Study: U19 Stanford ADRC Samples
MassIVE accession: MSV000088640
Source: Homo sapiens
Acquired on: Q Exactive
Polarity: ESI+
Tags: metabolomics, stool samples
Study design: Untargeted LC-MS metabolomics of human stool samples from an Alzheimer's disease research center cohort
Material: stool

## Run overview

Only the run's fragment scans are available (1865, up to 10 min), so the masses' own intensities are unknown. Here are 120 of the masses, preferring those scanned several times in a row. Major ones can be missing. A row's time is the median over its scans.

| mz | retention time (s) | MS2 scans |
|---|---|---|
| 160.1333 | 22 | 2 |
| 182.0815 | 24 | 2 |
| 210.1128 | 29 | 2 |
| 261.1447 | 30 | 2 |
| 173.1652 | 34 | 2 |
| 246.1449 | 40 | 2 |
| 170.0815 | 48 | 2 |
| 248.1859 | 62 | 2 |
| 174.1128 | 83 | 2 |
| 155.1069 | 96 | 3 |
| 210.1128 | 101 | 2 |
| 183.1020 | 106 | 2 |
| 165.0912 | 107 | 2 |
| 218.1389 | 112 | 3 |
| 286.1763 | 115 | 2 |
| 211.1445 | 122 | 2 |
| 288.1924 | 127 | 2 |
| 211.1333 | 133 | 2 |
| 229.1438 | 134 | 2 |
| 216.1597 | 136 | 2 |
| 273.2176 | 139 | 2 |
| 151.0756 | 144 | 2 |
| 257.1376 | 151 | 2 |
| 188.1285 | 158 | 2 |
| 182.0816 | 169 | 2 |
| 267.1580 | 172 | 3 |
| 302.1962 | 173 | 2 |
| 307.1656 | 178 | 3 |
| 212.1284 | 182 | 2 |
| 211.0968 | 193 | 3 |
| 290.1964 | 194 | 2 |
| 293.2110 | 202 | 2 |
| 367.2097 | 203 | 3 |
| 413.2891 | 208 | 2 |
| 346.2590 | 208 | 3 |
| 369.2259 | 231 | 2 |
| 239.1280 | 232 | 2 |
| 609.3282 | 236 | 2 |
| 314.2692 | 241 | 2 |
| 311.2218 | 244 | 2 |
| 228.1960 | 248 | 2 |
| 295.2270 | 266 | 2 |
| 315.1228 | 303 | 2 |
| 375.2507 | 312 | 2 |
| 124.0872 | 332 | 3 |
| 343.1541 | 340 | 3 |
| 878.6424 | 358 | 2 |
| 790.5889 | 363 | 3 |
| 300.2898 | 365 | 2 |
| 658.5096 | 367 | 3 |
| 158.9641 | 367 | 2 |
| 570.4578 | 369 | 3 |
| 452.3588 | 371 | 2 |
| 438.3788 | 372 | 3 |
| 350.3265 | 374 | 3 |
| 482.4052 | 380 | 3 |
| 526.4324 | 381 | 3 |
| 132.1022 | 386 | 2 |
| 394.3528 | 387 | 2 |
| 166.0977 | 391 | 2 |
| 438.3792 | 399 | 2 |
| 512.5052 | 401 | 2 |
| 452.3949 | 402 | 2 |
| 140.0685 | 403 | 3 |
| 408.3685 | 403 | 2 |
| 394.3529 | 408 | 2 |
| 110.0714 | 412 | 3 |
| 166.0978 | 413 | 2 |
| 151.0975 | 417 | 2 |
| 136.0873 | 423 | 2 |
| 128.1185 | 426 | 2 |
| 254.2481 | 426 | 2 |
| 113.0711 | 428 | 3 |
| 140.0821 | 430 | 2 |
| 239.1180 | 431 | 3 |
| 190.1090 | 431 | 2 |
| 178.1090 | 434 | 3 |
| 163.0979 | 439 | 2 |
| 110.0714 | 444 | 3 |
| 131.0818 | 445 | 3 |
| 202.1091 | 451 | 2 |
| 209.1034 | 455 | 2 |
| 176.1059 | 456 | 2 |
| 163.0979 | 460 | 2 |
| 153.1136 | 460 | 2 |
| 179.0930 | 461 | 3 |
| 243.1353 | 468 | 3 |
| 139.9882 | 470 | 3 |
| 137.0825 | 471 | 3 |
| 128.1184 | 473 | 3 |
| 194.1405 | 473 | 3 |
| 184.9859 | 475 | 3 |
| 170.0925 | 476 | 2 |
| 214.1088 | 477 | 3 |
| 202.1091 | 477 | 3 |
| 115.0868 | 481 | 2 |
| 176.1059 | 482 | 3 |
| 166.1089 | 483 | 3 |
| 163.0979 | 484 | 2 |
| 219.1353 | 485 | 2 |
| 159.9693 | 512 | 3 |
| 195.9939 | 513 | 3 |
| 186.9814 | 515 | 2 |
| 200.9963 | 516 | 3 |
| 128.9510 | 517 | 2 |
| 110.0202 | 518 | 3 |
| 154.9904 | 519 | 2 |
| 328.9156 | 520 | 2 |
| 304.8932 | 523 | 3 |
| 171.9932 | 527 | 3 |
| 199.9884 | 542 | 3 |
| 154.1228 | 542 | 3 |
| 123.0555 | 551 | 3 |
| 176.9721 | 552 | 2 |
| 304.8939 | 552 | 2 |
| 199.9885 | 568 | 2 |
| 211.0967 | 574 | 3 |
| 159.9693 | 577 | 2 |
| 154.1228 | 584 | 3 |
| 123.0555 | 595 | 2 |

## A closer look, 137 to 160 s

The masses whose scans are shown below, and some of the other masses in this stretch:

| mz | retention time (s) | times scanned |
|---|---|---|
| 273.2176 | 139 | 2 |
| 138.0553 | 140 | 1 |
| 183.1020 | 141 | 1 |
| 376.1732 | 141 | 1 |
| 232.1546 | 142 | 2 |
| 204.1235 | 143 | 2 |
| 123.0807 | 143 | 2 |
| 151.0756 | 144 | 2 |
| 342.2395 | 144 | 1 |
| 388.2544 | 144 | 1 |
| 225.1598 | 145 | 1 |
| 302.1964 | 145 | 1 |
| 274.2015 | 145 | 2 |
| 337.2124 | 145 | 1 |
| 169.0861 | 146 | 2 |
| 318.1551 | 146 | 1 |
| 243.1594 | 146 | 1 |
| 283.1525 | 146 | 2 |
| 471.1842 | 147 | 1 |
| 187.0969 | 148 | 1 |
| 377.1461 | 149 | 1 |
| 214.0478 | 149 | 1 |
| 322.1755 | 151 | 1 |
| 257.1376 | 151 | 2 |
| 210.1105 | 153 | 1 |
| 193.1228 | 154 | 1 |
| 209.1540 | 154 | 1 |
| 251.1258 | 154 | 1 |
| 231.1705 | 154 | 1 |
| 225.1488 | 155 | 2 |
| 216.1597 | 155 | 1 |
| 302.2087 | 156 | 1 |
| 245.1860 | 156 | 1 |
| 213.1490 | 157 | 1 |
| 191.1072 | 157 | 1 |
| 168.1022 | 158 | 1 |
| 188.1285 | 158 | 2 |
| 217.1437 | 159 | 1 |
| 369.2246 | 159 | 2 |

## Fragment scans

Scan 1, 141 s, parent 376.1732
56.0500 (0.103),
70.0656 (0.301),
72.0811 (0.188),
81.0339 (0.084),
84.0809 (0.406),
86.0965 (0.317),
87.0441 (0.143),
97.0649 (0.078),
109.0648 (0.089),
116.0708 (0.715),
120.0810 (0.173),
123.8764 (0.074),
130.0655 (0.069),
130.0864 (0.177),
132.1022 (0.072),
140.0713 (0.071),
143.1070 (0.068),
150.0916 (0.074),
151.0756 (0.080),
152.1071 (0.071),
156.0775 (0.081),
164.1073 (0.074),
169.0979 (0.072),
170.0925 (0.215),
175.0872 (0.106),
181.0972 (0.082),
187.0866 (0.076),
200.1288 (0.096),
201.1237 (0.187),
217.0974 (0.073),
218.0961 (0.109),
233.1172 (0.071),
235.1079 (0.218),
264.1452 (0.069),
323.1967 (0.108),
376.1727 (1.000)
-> C18H27NNaO6+; most likely C18H27NO6 as [M+Na]+. No structure assigned. Another ion of the same compound would help confirm this. (p = 0.81).
Peaks: 56.0500 C3H6N+ | 70.0656 C4H8N+ | 72.0811 C4H10N+ | 81.0339 C5H5O+ | 84.0809 C5H10N+ | 86.0965 C5H12N+ | 87.0441 C4H7O2+ | 97.0649 C6H9O+ | 109.0648 C7H9O+ | 116.0708 C5H10NO2+ | 120.0810 C8H10N+ | 130.0655 C9H8N+ | 130.0864 C6H12NO2+ | 132.1022 C6H14NO2+ | 140.0713 C7H10NO2+ | 143.1070 C8H15O2+ | 150.0916 C9H12NO+ | 151.0756 C9H11O2+ | 152.1071 C9H14NO+ | 164.1073 C10H14NO+ | 200.1288 C10H18NO3+ | 218.0961 C16H12N+ | 233.1172 C14H17O3+ | 264.1452 C11H22NO6+ | 376.1727 precursor

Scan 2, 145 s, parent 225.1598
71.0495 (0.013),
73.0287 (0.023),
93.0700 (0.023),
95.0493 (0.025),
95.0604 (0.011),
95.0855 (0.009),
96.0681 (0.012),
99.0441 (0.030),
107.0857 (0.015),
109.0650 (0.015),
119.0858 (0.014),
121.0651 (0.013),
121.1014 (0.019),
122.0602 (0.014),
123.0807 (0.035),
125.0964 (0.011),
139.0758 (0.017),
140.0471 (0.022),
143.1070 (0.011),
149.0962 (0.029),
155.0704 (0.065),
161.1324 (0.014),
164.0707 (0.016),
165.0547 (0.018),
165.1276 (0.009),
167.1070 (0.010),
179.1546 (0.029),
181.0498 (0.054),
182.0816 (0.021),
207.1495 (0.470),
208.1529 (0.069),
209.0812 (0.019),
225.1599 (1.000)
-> C12H21N2O2+; most likely C12H20N2O2 as [M+H]+. No structure assigned. (p = 0.96).
Peaks: 73.0287 C3H5O2+ | 93.0700 C7H9+ | 95.0493 C6H7O+ | 99.0441 C5H7O2+ | 121.1014 C9H13+ | 123.0807 C8H11O+ | 149.0962 C10H13O+ loss of C2H8N2O | 179.1546 C11H19N2+ loss of CH2O2 | 207.1495 C12H19N2O+ loss of H2O | 225.1599 precursor

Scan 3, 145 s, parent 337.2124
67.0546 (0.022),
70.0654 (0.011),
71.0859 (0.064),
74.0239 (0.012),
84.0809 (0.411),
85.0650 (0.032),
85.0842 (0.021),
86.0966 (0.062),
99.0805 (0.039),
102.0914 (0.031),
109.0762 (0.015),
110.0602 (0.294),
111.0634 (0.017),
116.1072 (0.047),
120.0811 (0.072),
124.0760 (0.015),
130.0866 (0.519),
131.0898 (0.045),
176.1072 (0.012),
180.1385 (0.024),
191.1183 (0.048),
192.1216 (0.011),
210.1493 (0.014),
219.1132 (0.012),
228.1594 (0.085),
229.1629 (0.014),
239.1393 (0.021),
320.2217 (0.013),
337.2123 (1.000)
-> C18H29N2O4+; most likely C18H28N2O4 as [M+H]+. No structure assigned. (p = 0.80). Class: Carboxylic acids and derivatives.
Peaks: 67.0546 C5H7+ | 71.0859 C5H11+ | 84.0809 C5H10N+ | 85.0650 C5H9O+ | 86.0966 C5H12N+ | 99.0805 C6H11O+ | 102.0914 C5H12NO+ | 110.0602 C6H8NO+ | 116.1072 C6H14NO+ | 120.0811 C8H10N+ | 130.0866 C6H12NO2+ | 180.1385 C11H18NO+ | 191.1183 C11H15N2O+ | 228.1594 C12H22NO3+ | 337.2123 precursor

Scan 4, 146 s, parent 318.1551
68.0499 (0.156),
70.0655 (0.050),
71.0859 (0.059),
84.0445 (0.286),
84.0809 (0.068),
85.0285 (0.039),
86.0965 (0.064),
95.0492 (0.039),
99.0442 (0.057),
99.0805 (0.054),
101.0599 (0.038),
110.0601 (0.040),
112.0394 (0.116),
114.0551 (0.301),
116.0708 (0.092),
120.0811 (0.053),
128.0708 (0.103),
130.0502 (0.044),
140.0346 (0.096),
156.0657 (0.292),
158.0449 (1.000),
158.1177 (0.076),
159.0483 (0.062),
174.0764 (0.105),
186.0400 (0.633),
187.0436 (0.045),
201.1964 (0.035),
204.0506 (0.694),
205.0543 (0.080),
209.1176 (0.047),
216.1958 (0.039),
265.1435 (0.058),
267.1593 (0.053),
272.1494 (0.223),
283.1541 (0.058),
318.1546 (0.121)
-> C14H24NO7+; most likely C14H23NO7 as [M+H]+. No structure assigned. (p = 0.97). Class: Carboxylic acids and derivatives.
Peaks: 68.0499 C4H6N+ | 70.0655 C4H8N+ | 71.0859 C5H11+ | 84.0445 C4H6NO+ | 84.0809 C5H10N+ | 86.0965 C5H12N+ | 99.0442 C5H7O2+ | 99.0805 C6H11O+ | 112.0394 C5H6NO2+ | 114.0551 C5H8NO2+ | 116.0708 C5H10NO2+ | 120.0811 C8H10N+ | 128.0708 C6H10NO2+ | 130.0502 C5H8NO3+ | 140.0346 C6H6NO3+ | 156.0657 C7H10NO3+ | 158.0449 C6H8NO4+ | 158.1177 C8H16NO2+ | 174.0764 C7H12NO4+ | 186.0400 C7H8NO5+ | 204.0506 C7H10NO6+ | 209.1176 C12H17O3+ | 272.1494 C13H22NO5+ loss of CH2O2 | 318.1546 precursor

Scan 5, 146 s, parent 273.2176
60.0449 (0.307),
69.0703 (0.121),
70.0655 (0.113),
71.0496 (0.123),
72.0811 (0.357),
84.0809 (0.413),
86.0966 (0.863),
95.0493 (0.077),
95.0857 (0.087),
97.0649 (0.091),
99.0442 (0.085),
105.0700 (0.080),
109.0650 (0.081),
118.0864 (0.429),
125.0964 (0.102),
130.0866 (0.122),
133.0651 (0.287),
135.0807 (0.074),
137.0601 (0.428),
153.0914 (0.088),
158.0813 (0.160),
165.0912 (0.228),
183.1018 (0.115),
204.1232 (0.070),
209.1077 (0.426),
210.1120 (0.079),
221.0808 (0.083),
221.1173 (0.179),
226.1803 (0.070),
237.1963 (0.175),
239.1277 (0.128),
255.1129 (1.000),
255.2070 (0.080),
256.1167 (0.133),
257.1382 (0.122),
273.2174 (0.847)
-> Mass differences fit 2 H2O to 237.1963. Fragments with one fitting formula: 158.0813 C7H12NO3+, 130.0866 C6H12NO2+, 125.0964 C8H13O+, 118.0864 C5H12NO2+, 109.0650 C7H9O+, 99.0442 C5H7O2+, 97.0649 C6H9O+, 95.0857 C7H11+, 95.0493 C6H7O+, 86.0966 C5H12N+, 84.0809 C5H10N+, 72.0811 C4H10N+, 71.0496 C4H7O+, 70.0655 C4H8N+, 69.0703 C5H9+, 60.0449 C2H6NO+. Formula: undetermined. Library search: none.

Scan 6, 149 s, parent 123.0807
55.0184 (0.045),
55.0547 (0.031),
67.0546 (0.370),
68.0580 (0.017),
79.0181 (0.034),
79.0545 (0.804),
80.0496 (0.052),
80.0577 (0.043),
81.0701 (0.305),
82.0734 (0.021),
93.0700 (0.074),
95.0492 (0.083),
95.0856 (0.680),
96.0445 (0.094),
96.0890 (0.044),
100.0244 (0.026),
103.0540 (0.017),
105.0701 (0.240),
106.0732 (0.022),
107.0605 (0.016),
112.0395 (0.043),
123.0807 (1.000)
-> Composition C8H11O+; not identified further. (p = 1.00).
Peaks: 55.0184 C3H3O+ loss of C5H8 | 67.0546 C5H7+ loss of C3H4O | 79.0181 C5H3O+ loss of C3H8 | 79.0545 C6H7+ loss of C2H4O | 81.0701 C6H9+ loss of C2H2O | 93.0700 C7H9+ loss of CH2O | 95.0492 C6H7O+ loss of C2H4 | 95.0856 C7H11+ loss of CO | 105.0701 C8H9+ loss of H2O | 123.0807 precursor

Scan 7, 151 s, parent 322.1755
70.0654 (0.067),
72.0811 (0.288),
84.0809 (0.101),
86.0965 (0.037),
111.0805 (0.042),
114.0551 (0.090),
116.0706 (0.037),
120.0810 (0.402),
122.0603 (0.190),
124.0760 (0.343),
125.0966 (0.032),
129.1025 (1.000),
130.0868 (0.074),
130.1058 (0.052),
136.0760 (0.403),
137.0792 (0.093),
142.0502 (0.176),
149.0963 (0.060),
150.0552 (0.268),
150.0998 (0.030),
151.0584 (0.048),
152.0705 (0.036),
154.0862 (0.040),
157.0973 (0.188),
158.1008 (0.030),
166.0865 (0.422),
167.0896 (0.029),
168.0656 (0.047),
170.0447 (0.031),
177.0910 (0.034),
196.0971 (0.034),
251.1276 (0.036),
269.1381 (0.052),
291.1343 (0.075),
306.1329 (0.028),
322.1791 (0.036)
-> C16H24N3O4+; most likely C16H23N3O4 as [M+H]+. No structure assigned. (p = 0.97).
Peaks: 70.0654 C4H8N+ | 72.0811 C4H10N+ | 84.0809 C5H10N+ | 111.0805 C7H11O+ | 114.0551 C5H8NO2+ | 120.0810 C8H10N+ | 122.0603 C7H8NO+ | 124.0760 C7H10NO+ | 129.1025 C6H13N2O+ | 130.0868 C6H12NO2+ | 136.0760 C8H10NO+ | 142.0502 C6H8NO3+ | 149.0963 C10H13O+ | 150.0552 C8H8NO2+ | 157.0973 C7H13N2O2+ | 166.0865 C9H12NO2+ | 168.0656 C8H10NO3+ | 291.1343 C15H19N2O4+ loss of CH5N | 322.1791 precursor

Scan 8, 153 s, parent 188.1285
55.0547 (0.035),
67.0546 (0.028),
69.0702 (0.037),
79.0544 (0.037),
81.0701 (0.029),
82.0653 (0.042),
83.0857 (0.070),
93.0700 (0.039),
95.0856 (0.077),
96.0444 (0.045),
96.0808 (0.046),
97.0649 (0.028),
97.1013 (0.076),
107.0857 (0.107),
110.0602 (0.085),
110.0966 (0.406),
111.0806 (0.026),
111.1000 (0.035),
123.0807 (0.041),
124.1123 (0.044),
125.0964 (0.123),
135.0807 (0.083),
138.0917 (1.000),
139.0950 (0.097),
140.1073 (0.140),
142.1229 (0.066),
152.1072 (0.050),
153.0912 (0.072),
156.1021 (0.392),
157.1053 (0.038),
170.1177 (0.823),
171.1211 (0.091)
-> C9H18NO3+; most likely C9H17NO3 as [M+H]+. No structure assigned. (p = 0.97).
Peaks: 82.0653 C5H8N+ | 83.0857 C6H11+ | 95.0856 C7H11+ loss of C2H7NO3 | 96.0444 C5H6NO+ | 96.0808 C6H10N+ loss of C3H8O3 | 97.1013 C7H13+ loss of C2H5NO3 | 107.0857 C8H11+ | 110.0602 C6H8NO+ | 110.0966 C7H12N+ loss of C2H6O3 | 123.0807 C8H11O+ | 124.1123 C8H14N+ loss of CH2O2 + H2O | 125.0964 C8H13O+ loss of CH5NO2 | 135.0807 C9H11O+ loss of 2 H2O + NH3 | 138.0917 C8H12NO+ | 140.1073 C8H14NO+ loss of CH4O2 | 142.1229 C8H16NO+ loss of CH2O2 | 152.1072 C9H14NO+ loss of 2 H2O | 153.0912 C9H13O2+ loss of H2O + NH3 | 156.1021 C8H14NO2+ loss of CH4O | 170.1177 C9H16NO2+ loss of H2O

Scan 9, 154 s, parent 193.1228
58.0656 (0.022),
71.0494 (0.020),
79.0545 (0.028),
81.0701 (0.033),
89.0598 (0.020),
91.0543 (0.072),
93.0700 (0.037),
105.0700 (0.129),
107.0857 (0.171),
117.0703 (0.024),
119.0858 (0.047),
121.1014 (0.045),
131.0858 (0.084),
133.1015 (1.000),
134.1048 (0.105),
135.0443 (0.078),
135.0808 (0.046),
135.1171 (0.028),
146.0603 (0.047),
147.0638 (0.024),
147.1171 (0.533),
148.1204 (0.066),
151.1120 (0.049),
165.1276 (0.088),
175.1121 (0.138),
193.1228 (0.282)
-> Composition C12H17O2+; not identified further. (p = 1.00).
Peaks: 91.0543 C7H7+ | 105.0700 C8H9+ loss of C4H8O2 | 107.0857 C8H11+ loss of C4H6O2 | 119.0858 C9H11+ loss of C3H6O2 | 121.1014 C9H13+ loss of C3H4O2 | 131.0858 C10H11+ loss of C2H6O2 | 133.1015 C10H13+ loss of C2H4O2 | 135.0443 C8H7O2+ loss of C4H10 | 135.0808 C9H11O+ loss of C3H6O | 147.1171 C11H15+ loss of CH2O2 | 151.1120 C10H15O+ loss of C2H2O | 165.1276 C11H17O+ loss of CO | 175.1121 C12H15O+ loss of H2O | 193.1228 precursor

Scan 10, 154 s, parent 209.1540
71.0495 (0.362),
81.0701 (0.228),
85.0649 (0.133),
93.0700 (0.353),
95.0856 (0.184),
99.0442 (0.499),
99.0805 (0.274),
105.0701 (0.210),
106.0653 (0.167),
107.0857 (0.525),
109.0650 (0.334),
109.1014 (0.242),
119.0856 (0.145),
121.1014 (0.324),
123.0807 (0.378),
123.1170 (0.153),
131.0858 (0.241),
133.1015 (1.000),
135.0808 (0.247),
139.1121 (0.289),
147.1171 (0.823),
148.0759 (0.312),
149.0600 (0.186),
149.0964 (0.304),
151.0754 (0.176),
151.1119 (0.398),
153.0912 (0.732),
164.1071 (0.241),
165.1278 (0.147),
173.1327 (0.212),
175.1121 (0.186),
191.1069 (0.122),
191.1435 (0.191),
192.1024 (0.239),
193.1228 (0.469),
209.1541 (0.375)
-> Composition C13H21O2+; not identified further. (p = 1.00).
Peaks: 71.0495 C4H7O+ | 81.0701 C6H9+ | 85.0649 C5H9O+ | 93.0700 C7H9+ | 95.0856 C7H11+ | 99.0442 C5H7O2+ | 99.0805 C6H11O+ | 105.0701 C8H9+ | 107.0857 C8H11+ | 109.0650 C7H9O+ | 109.1014 C8H13+ | 119.0856 C9H11+ loss of C4H10O2 | 121.1014 C9H13+ loss of C4H8O2 | 123.0807 C8H11O+ loss of C5H10O | 123.1170 C9H15+ loss of C4H6O2 | 131.0858 C10H11+ | 133.1015 C10H13+ loss of C3H8O2 | 135.0808 C9H11O+ loss of C4H10O | 139.1121 C9H15O+ loss of C4H6O | 147.1171 C11H15+ loss of C2H6O2 | 149.0964 C10H13O+ loss of C3H8O | 151.0754 C9H11O2+ loss of C4H10 | 151.1119 C10H15O+ loss of C3H6O | 153.0912 C9H13O2+ loss of C4H8 | 165.1278 C11H17O+ loss of C2H4O | 173.1327 C13H17+ loss of 2 H2O | 175.1121 C12H15O+ | 191.1435 C13H19O+ loss of H2O | 193.1228 C12H17O2+ loss of CH4 | 209.1541 precursor

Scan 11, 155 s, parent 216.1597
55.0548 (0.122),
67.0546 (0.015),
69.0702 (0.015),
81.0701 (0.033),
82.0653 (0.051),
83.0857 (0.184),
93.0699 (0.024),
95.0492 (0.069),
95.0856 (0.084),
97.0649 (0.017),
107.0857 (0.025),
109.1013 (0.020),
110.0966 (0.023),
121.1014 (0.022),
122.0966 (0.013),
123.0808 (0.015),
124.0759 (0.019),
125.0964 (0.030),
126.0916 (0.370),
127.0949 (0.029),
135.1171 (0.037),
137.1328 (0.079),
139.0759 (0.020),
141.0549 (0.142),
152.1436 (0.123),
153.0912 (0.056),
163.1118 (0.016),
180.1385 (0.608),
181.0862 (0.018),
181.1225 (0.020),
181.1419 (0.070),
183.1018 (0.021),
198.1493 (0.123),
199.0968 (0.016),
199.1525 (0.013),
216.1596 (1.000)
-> Composition C11H22NO3+; not identified further. (p = 0.98).
Peaks: 55.0548 C4H7+ | 81.0701 C6H9+ | 82.0653 C5H8N+ | 83.0857 C6H11+ | 93.0699 C7H9+ | 95.0492 C6H7O+ | 95.0856 C7H11+ | 107.0857 C8H11+ | 125.0964 C8H13O+ loss of C3H9NO2 | 126.0916 C7H12NO+ loss of C4H10O2 | 135.1171 C10H15+ | 137.1328 C10H17+ loss of CH5NO3 | 152.1436 C10H18N+ loss of CH2O2 + H2O | 153.0912 C9H13O2+ | 180.1385 C11H18NO+ loss of 2 H2O | 198.1493 C11H20NO2+ loss of H2O | 216.1596 precursor

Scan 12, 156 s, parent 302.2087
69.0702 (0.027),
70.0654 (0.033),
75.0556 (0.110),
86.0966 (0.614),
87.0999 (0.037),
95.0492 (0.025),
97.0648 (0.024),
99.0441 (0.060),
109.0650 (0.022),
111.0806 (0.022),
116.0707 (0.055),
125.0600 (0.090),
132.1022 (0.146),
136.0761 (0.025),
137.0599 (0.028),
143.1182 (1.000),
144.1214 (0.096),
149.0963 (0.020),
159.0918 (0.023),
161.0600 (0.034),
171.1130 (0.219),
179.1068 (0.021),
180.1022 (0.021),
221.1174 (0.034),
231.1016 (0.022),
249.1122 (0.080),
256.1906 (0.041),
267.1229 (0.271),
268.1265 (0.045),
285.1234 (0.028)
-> C14H28N3O4+; most likely C14H27N3O4 as [M+H]+. No structure assigned. (p = 0.93).
Chance of each structure for C14H27N3O4 [M+H]+: 7% Gly-Ile-Ile, CCC(C)C(NC(=O)C(NC(=O)CN)C(C)CC)C(=O)O | 4% Gly-Leu-Ile, CCC(C)C(NC(=O)C(CC(C)C)NC(=O)CN)C(=O)O | 3% Gly-Ile-Leu, CCC(C)C(NC(=O)CN)C(=O)NC(CC(C)C)C(=O)O | 86% something else
Peaks: 75.0556 C2H7N2O+ | 86.0966 C5H12N+ | 99.0441 C5H7O2+ | 116.0707 C5H10NO2+ | 125.0600 C7H9O2+ | 132.1022 C6H14NO2+ | 143.1182 C7H15N2O+ | 171.1130 C8H15N2O2+

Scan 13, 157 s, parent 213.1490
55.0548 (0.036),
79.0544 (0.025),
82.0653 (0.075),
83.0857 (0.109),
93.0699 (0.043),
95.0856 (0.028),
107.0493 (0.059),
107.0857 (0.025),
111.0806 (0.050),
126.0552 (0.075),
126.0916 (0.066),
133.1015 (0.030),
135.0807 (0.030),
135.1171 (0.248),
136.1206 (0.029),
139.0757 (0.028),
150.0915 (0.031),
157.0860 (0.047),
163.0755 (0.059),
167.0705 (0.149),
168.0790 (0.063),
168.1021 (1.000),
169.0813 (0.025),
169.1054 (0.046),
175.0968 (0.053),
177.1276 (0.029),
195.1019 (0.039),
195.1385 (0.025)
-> C12H21O3+; most likely C12H20O3 as [M+H]+. No structure assigned. Much of the strong signal is not assigned to this ion.

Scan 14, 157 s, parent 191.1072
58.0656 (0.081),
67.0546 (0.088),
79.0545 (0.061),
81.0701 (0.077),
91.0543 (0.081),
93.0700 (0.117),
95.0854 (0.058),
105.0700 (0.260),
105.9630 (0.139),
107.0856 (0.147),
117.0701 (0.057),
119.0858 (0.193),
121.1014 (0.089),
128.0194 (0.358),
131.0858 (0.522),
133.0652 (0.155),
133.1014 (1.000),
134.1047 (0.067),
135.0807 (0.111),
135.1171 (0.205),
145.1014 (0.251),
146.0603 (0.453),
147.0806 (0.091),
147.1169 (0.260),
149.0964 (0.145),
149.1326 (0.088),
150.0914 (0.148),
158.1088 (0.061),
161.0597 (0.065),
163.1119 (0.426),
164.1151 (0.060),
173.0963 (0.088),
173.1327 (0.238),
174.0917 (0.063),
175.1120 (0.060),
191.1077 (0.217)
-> Composition C12H15O2+; not identified further. (p = 1.00).
Peaks: 67.0546 C5H7+ | 79.0545 C6H7+ | 81.0701 C6H9+ | 91.0543 C7H7+ | 93.0700 C7H9+ loss of C5H6O2 | 95.0854 C7H11+ loss of C5H4O2 | 105.0700 C8H9+ loss of C4H6O2 | 107.0856 C8H11+ loss of C4H4O2 | 117.0701 C9H9+ loss of C3H6O2 | 119.0858 C9H11+ loss of C3H4O2 | 121.1014 C9H13+ loss of C3H2O2 | 131.0858 C10H11+ loss of C2H4O2 | 133.0652 C9H9O+ loss of C3H6O | 133.1014 C10H13+ loss of C2H2O2 | 135.0807 C9H11O+ loss of C3H4O | 135.1171 C10H15+ loss of C2O2 | 145.1014 C11H13+ loss of CH2O2 | 147.0806 C10H11O+ loss of C2H4O | 147.1169 C11H15+ loss of CO2 | 149.0964 C10H13O+ loss of C2H2O | 161.0597 C10H9O2+ loss of C2H6 | 163.1119 C11H15O+ loss of CO | 173.0963 C12H13O+ loss of H2O | 191.1077 precursor

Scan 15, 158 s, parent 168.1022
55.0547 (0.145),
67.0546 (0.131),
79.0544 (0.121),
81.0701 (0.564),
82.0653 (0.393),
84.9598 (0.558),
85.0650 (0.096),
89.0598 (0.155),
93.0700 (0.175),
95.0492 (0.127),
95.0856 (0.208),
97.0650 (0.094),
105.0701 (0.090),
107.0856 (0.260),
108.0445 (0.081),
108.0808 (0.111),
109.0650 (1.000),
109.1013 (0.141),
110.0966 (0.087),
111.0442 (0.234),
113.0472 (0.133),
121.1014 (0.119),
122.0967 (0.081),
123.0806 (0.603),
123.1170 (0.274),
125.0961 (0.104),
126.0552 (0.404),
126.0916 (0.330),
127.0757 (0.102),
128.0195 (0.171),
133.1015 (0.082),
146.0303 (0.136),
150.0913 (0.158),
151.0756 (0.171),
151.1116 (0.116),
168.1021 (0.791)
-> C9H14NO2+; most likely C9H13NO2 as [M+H]+. No structure assigned. (p = 0.75).
Chance of each structure for C9H13NO2 [M+H]+: 42% Azaspirodecanedione, O=C1CC2(CCCC2)CC(=O)N1 | 58% something else
Peaks: 55.0547 C4H7+ | 67.0546 C5H7+ | 79.0544 C6H7+ loss of C3H7NO2 | 81.0701 C6H9+ loss of C3H5NO2 | 82.0653 C5H8N+ loss of C4H6O2 | 85.0650 C5H9O+ loss of C4H5NO | 93.0700 C7H9+ loss of C2H5NO2 | 95.0492 C6H7O+ loss of C3H7NO | 95.0856 C7H11+ loss of C2H3NO2 | 97.0650 C6H9O+ loss of C3H5NO | 105.0701 C8H9+ loss of CH5NO2 | 107.0856 C8H11+ loss of CH3NO2 | 108.0445 C6H6NO+ loss of C3H8O | 108.0808 C7H10N+ loss of C2H4O2 | 109.0650 C7H9O+ loss of C2H5NO | 109.1013 C8H13+ loss of CHNO2 | 110.0966 C7H12N+ loss of C2H2O2 | 111.0442 C6H7O2+ loss of C3H7N | 122.0967 C8H12N+ loss of CH2O2 | 123.0806 C8H11O+ loss of CH3NO | 125.0961 C8H13O+ loss of HNCO | 126.0552 C6H8NO2+ loss of C3H6 | 126.0916 C7H12NO+ loss of C2H2O | 127.0757 C7H11O2+ loss of C2H3N | 150.0913 C9H12NO+ loss of H2O | 151.0756 C9H11O2+ loss of NH3 | 168.1021 precursor

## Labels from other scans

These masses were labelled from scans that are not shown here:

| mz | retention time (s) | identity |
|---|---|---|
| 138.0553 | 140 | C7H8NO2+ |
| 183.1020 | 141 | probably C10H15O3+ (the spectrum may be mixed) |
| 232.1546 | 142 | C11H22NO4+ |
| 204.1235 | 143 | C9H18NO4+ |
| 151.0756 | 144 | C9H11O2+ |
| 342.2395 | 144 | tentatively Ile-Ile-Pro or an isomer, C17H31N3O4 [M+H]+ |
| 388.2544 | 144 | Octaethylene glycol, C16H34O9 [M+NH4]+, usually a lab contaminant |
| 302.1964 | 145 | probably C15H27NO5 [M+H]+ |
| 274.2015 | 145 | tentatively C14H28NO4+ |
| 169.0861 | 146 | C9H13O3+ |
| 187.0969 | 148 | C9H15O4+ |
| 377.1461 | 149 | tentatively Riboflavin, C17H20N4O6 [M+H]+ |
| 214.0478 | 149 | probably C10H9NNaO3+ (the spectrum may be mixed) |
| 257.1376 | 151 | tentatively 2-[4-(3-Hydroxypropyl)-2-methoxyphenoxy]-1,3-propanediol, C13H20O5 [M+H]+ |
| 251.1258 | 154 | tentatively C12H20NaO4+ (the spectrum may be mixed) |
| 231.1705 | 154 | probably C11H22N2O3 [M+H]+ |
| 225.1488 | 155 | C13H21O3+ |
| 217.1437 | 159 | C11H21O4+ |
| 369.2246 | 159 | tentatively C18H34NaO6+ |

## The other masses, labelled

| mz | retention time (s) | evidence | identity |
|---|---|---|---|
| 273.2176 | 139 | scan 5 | unknown |
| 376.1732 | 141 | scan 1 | probably C18H27NO6 [M+Na]+ |
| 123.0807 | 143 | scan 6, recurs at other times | C8H11O+ (perhaps background, or a peak's tail) |
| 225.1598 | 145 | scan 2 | probably C12H20N2O2 [M+H]+ |
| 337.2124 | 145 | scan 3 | probably C18H28N2O4 [M+H]+ |
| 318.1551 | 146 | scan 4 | probably C14H23NO7 [M+H]+ |
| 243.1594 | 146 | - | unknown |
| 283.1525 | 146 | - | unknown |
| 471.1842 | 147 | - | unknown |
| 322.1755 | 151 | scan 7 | probably C16H23N3O4 [M+H]+ |
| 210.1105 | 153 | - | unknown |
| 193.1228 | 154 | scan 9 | C12H17O2+ |
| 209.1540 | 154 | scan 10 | C13H21O2+ |
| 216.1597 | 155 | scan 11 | C11H22NO3+ |
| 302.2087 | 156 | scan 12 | probably C14H27N3O4 [M+H]+ |
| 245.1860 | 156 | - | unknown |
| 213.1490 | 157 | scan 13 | probably C12H20O3 [M+H]+ (the spectrum may be mixed) |
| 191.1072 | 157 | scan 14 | C12H15O2+ |
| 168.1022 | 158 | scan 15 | probably C9H13NO2 [M+H]+ |
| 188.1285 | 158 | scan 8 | probably C9H17NO3 [M+H]+ |